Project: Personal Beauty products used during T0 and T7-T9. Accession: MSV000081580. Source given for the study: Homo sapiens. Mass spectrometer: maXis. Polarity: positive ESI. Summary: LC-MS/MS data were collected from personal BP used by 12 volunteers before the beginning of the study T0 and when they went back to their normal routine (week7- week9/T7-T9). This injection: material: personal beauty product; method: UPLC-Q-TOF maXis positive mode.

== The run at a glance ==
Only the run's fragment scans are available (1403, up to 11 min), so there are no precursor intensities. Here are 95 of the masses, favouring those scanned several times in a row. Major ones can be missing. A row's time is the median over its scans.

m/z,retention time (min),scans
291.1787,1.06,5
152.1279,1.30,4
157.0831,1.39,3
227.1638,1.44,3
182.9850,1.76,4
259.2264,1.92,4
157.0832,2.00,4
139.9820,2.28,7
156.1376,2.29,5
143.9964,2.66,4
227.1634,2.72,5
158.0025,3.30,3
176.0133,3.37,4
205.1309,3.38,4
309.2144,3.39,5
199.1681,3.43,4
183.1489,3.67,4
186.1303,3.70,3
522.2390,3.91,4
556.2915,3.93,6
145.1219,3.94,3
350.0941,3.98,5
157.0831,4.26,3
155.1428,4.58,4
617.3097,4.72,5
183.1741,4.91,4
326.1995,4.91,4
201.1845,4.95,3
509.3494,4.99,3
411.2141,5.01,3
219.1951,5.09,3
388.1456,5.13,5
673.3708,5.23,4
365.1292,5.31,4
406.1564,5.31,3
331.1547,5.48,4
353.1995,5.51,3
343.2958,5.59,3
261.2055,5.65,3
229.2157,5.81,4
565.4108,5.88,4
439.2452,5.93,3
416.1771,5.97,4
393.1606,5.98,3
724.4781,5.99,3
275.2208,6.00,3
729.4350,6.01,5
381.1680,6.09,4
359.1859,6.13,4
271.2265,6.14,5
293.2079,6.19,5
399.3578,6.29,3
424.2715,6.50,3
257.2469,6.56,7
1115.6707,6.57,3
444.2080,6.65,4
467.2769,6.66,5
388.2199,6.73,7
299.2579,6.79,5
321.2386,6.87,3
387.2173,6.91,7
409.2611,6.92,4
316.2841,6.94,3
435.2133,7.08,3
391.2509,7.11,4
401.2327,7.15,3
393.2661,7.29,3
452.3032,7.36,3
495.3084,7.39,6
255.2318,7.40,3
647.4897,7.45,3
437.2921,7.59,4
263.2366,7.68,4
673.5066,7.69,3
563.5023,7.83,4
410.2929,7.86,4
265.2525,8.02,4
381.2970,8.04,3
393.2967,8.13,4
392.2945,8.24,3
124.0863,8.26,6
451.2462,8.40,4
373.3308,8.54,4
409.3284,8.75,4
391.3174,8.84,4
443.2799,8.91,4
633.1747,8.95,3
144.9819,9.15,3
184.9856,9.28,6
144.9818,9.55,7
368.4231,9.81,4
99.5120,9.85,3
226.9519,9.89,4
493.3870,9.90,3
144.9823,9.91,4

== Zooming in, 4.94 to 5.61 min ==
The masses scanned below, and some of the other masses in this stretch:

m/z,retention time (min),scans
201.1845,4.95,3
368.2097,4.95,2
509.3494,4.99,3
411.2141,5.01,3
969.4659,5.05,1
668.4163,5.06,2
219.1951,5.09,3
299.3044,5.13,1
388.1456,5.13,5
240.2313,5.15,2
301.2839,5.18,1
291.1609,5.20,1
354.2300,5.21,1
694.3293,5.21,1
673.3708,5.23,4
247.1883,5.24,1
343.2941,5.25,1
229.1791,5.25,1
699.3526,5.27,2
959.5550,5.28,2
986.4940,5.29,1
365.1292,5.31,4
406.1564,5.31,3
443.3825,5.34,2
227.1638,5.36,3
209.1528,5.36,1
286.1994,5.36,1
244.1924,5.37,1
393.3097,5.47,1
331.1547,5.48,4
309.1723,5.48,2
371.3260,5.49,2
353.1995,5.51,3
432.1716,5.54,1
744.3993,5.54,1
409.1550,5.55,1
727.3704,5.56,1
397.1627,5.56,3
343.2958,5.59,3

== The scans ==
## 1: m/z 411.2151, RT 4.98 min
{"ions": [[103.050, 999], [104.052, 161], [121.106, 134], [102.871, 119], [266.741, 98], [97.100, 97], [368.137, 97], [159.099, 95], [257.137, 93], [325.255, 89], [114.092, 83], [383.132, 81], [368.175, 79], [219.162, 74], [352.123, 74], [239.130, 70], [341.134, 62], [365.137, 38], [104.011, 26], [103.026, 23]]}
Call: Small ions: 97.100 C7H13+.

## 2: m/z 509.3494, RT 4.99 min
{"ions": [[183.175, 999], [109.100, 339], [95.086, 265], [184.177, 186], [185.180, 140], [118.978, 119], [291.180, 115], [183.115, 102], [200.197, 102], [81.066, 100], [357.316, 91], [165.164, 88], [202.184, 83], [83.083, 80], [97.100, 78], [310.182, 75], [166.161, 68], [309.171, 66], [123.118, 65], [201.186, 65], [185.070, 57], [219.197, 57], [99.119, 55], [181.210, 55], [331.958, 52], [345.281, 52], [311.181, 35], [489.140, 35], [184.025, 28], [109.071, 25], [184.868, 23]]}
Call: Small ions: 165.164 C12H21+, 97.100 C7H13+, 95.086 C7H11+.

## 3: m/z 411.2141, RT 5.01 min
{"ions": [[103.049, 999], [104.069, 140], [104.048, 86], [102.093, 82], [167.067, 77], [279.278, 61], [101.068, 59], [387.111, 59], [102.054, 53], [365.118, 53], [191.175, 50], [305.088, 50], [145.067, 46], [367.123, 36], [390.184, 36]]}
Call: Small ions: 103.049 C3H7N2O2+, 102.054 C4H8NO2+.

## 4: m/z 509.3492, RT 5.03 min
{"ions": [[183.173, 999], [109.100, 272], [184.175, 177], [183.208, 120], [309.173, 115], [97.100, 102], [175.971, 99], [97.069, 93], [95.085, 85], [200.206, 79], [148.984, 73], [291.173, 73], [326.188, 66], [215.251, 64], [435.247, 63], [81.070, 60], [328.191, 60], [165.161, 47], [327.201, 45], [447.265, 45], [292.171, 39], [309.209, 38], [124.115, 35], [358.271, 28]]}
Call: Small ions: 97.100 C7H13+, 81.070 C6H9+.

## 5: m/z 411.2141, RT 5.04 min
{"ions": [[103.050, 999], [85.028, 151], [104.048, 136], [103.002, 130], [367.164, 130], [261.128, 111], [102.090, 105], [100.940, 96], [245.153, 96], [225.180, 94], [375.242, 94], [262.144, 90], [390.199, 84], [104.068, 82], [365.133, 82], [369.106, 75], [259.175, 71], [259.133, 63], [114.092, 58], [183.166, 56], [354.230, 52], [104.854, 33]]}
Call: Small ions: 103.002 C3H3O4+.

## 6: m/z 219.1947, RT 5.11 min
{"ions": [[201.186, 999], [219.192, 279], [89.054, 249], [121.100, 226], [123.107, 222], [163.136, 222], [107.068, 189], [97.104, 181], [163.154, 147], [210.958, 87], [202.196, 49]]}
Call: Ion formula probably C12H27O3+. Some main peaks are unassigned, so the spectrum may be mixed.

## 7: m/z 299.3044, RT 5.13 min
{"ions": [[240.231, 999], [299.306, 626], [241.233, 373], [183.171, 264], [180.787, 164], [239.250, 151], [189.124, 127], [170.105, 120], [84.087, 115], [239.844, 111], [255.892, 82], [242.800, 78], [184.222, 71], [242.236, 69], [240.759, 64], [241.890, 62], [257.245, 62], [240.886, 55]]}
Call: Ion formula probably C18H39N2O+. A better scan would help confirm this.

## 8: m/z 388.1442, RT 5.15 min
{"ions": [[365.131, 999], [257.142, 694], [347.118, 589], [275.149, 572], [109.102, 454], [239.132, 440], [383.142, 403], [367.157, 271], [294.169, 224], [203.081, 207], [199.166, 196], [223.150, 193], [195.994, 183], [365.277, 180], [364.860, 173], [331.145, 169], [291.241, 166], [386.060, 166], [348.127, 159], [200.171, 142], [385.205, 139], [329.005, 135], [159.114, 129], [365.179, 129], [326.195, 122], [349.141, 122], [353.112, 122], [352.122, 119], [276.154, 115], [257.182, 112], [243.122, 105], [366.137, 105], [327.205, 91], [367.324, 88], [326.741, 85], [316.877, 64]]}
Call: Precursor loses 2 H2O to 352.122. Small ions: 109.102 C8H13+.

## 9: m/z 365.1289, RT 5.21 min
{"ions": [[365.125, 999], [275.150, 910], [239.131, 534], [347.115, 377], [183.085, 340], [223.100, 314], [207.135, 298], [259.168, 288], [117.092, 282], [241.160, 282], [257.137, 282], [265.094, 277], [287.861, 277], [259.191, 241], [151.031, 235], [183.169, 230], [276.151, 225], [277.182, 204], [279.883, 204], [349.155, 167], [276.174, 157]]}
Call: Tentative formulas, best first: C15H27O6P2+, score 0.48; C16H21N4O4S+, score 0.12.

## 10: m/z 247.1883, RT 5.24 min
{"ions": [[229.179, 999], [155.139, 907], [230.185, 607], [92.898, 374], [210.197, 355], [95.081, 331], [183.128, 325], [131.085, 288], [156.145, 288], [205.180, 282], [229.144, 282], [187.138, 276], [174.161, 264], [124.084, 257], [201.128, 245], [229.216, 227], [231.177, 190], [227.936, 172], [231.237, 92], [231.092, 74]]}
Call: The ion is C13H27O4+. A better scan would help confirm this. Some main peaks are unassigned, so the spectrum may be mixed.

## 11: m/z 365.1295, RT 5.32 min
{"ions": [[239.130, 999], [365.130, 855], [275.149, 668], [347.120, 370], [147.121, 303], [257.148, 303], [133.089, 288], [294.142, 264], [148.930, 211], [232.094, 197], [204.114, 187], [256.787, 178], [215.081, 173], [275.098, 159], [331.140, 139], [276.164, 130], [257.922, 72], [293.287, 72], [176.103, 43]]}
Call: Precursor loses H2O to 347.120, H2S to 331.140. Tentative formulas, best first: C15H22N2NaO7+, score 0.20; C16H21N4O4S+, score 0.08.

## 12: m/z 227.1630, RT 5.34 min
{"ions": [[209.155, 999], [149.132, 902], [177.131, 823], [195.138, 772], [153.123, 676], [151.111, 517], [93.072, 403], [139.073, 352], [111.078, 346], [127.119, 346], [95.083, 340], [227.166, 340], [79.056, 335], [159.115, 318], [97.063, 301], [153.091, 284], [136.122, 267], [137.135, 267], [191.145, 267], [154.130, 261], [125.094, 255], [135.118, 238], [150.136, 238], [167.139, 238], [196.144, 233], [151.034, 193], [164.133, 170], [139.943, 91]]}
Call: The ion is C13H23O3+. A better scan would help confirm this. Some main peaks are unassigned, so the spectrum may be mixed.

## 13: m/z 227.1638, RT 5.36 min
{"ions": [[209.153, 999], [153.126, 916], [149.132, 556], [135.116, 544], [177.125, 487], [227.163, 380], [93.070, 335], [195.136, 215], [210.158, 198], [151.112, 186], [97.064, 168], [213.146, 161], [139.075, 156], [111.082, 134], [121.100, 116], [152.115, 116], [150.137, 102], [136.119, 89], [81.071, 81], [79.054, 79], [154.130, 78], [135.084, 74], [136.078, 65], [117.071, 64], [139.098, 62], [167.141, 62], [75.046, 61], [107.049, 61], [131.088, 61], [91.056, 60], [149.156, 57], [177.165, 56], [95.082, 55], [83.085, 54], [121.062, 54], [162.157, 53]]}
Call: The ion is C13H23O3+.
Peak formulas, by exact mass: 227.163 precursor | 209.153 C13H21O2+ (H2O lost) | 195.136 C12H19O2+ (CH4O lost) | 153.126 C10H17O+ (C3H6O2 lost) | 151.112 C10H15O+ (C3H8O2 lost) | 149.132 C11H17+ (C2H6O3 lost) | 139.075 C8H11O2+ (C5H12O lost) | 135.116 C10H15+ (C3H8O3 lost) | 117.071 C9H9+ | 107.049 C7H7O+ | 97.064 C6H9O+ | 93.070 C7H9+ | 83.085 C6H11+ | 79.054 C6H7+

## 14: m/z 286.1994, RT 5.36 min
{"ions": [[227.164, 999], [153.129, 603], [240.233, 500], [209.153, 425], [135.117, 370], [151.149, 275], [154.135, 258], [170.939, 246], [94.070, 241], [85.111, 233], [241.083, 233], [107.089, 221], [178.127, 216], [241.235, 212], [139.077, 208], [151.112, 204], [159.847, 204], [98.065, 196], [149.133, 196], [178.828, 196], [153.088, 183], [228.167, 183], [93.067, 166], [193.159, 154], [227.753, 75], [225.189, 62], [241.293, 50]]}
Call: Ion formula probably C15H28NO4+. A better scan would help confirm this.

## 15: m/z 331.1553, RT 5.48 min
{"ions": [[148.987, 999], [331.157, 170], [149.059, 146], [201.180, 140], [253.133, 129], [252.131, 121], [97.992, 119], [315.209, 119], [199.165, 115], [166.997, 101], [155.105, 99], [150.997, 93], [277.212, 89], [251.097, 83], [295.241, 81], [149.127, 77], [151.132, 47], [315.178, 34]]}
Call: Ion C14H28NaO5S+, likely [M+Na]+ of C14H28O5S; structure open. Another ion of the same compound would help confirm this.
Peak formulas, by exact mass: 331.157 precursor | 155.105 C7H16NaO2+ | 149.059 C9H9O2+ | 148.987 C2H6NaO4S+

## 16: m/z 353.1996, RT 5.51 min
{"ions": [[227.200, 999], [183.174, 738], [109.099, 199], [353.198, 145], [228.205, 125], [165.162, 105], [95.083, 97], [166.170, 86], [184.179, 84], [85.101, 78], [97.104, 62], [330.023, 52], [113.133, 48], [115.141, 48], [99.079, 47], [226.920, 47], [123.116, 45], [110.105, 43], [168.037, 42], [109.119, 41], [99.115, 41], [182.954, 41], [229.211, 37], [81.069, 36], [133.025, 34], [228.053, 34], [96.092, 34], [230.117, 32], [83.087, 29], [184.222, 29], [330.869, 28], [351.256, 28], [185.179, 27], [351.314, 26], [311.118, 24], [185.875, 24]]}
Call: Ion C16H33O6S+, likely [M+H]+ of C16H32O6S; structure open. Class: Fatty Acyls.
Ranked candidates for C16H32O6S [M+H]+: 2-(2-dodecanoyloxyethoxy)ethanesulfonic acid, CCCCCCCCCCCC(=O)OCCOCCS(=O)(=O)O, p=47% | other, p=53%
Peak formulas, by exact mass: 353.198 precursor | 227.200 C14H27O2+ | 183.174 C12H23O+ | 165.162 C12H21+ | 123.116 C9H15+ | 113.133 C8H17+ | 99.079 C6H11O+ | 85.101 C6H13+

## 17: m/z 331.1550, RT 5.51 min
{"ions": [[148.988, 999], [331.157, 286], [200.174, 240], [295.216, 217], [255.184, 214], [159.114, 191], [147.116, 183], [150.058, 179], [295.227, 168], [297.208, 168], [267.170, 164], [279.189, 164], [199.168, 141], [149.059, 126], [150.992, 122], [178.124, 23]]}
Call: Ion C14H28NaO5S+, likely [M+Na]+ of C14H28O5S; structure open. Another ion of the same compound would help confirm this.
Peak formulas, by exact mass: 331.157 precursor | 199.168 C12H23O2+ | 149.059 C9H9O2+ | 148.988 C2H6NaO4S+ | 147.116 C11H15+

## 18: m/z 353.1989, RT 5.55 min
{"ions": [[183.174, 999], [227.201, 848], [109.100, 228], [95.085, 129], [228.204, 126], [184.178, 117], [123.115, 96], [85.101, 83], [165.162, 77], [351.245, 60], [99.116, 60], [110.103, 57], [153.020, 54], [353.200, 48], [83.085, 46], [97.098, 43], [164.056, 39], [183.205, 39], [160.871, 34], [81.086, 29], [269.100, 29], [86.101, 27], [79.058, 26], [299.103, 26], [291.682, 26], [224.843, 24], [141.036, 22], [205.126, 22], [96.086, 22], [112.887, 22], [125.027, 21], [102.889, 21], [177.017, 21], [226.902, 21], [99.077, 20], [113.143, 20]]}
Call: Ion C16H33O6S+, likely [M+H]+ of C16H32O6S; structure open.
Ranked candidates for C16H32O6S [M+H]+: 2-(2-dodecanoyloxyethoxy)ethanesulfonic acid, CCCCCCCCCCCC(=O)OCCOCCS(=O)(=O)O, p=47% | other, p=53%
Peak formulas, by exact mass: 353.200 precursor | 227.201 C14H27O2+ | 183.174 C12H23O+ | 123.115 C9H15+ | 109.100 C8H13+ | 99.116 C7H15+ | 95.085 C7H11+ | 85.101 C6H13+ | 83.085 C6H11+

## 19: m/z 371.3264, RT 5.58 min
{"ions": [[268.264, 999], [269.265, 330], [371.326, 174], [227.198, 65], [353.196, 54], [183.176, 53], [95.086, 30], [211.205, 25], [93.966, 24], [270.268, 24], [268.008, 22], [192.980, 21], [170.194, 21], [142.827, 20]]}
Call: Ion formula probably C21H43N2O3+. A better scan would help confirm this.
Peak formulas, by exact mass: 371.326 precursor | 268.264 C17H34NO+

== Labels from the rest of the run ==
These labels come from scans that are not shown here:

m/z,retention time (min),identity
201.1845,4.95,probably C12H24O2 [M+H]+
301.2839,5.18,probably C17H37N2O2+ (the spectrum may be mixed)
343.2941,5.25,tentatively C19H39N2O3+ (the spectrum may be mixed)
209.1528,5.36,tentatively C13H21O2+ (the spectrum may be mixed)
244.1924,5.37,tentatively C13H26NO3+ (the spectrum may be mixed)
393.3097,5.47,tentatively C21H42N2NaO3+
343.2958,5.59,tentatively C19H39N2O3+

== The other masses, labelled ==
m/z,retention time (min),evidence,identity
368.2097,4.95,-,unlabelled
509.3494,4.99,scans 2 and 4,unlabelled
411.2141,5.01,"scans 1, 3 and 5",unlabelled
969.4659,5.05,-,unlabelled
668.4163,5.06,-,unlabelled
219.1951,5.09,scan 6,tentatively C12H27O3+ (the spectrum may be mixed)
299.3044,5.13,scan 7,tentatively C18H39N2O+
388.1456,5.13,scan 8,unlabelled
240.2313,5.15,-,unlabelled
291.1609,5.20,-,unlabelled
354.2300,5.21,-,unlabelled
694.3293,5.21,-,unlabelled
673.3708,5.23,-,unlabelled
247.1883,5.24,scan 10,probably C13H27O4+ (the spectrum may be mixed)
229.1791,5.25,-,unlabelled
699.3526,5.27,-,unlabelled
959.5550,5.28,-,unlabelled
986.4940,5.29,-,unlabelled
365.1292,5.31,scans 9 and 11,unlabelled
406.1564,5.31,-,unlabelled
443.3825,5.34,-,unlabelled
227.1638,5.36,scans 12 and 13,probably C13H23O3+ (the spectrum may be mixed)
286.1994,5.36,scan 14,tentatively C15H28NO4+
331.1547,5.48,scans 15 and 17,probably C14H28O5S [M+Na]+
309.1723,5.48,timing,probably [M+H]+ of the molecule that gives 331.1547 (C14H28O5S)
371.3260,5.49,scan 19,tentatively C21H43N2O3+
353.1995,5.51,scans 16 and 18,probably C16H32O6S [M+H]+
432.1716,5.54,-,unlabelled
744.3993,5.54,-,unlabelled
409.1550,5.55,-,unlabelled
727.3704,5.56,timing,probably [2M+Na]+ of the molecule that gives 353.1995 (C16H32O6S)
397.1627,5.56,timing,probably [M+2Na-H]+ of the molecule that gives 353.1995 (C16H32O6S)

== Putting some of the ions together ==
- At 5.48 min, 2 masses probably come from one molecule, C14H28O5S: 331.1547 [M+Na]+ and 309.1723 [M+H]+.
- At 5.51 min, 3 masses probably come from one molecule, C16H32O6S: 353.1995 [M+H]+, 397.1627 [M+2Na-H]+ and 727.3704 [2M+Na]+.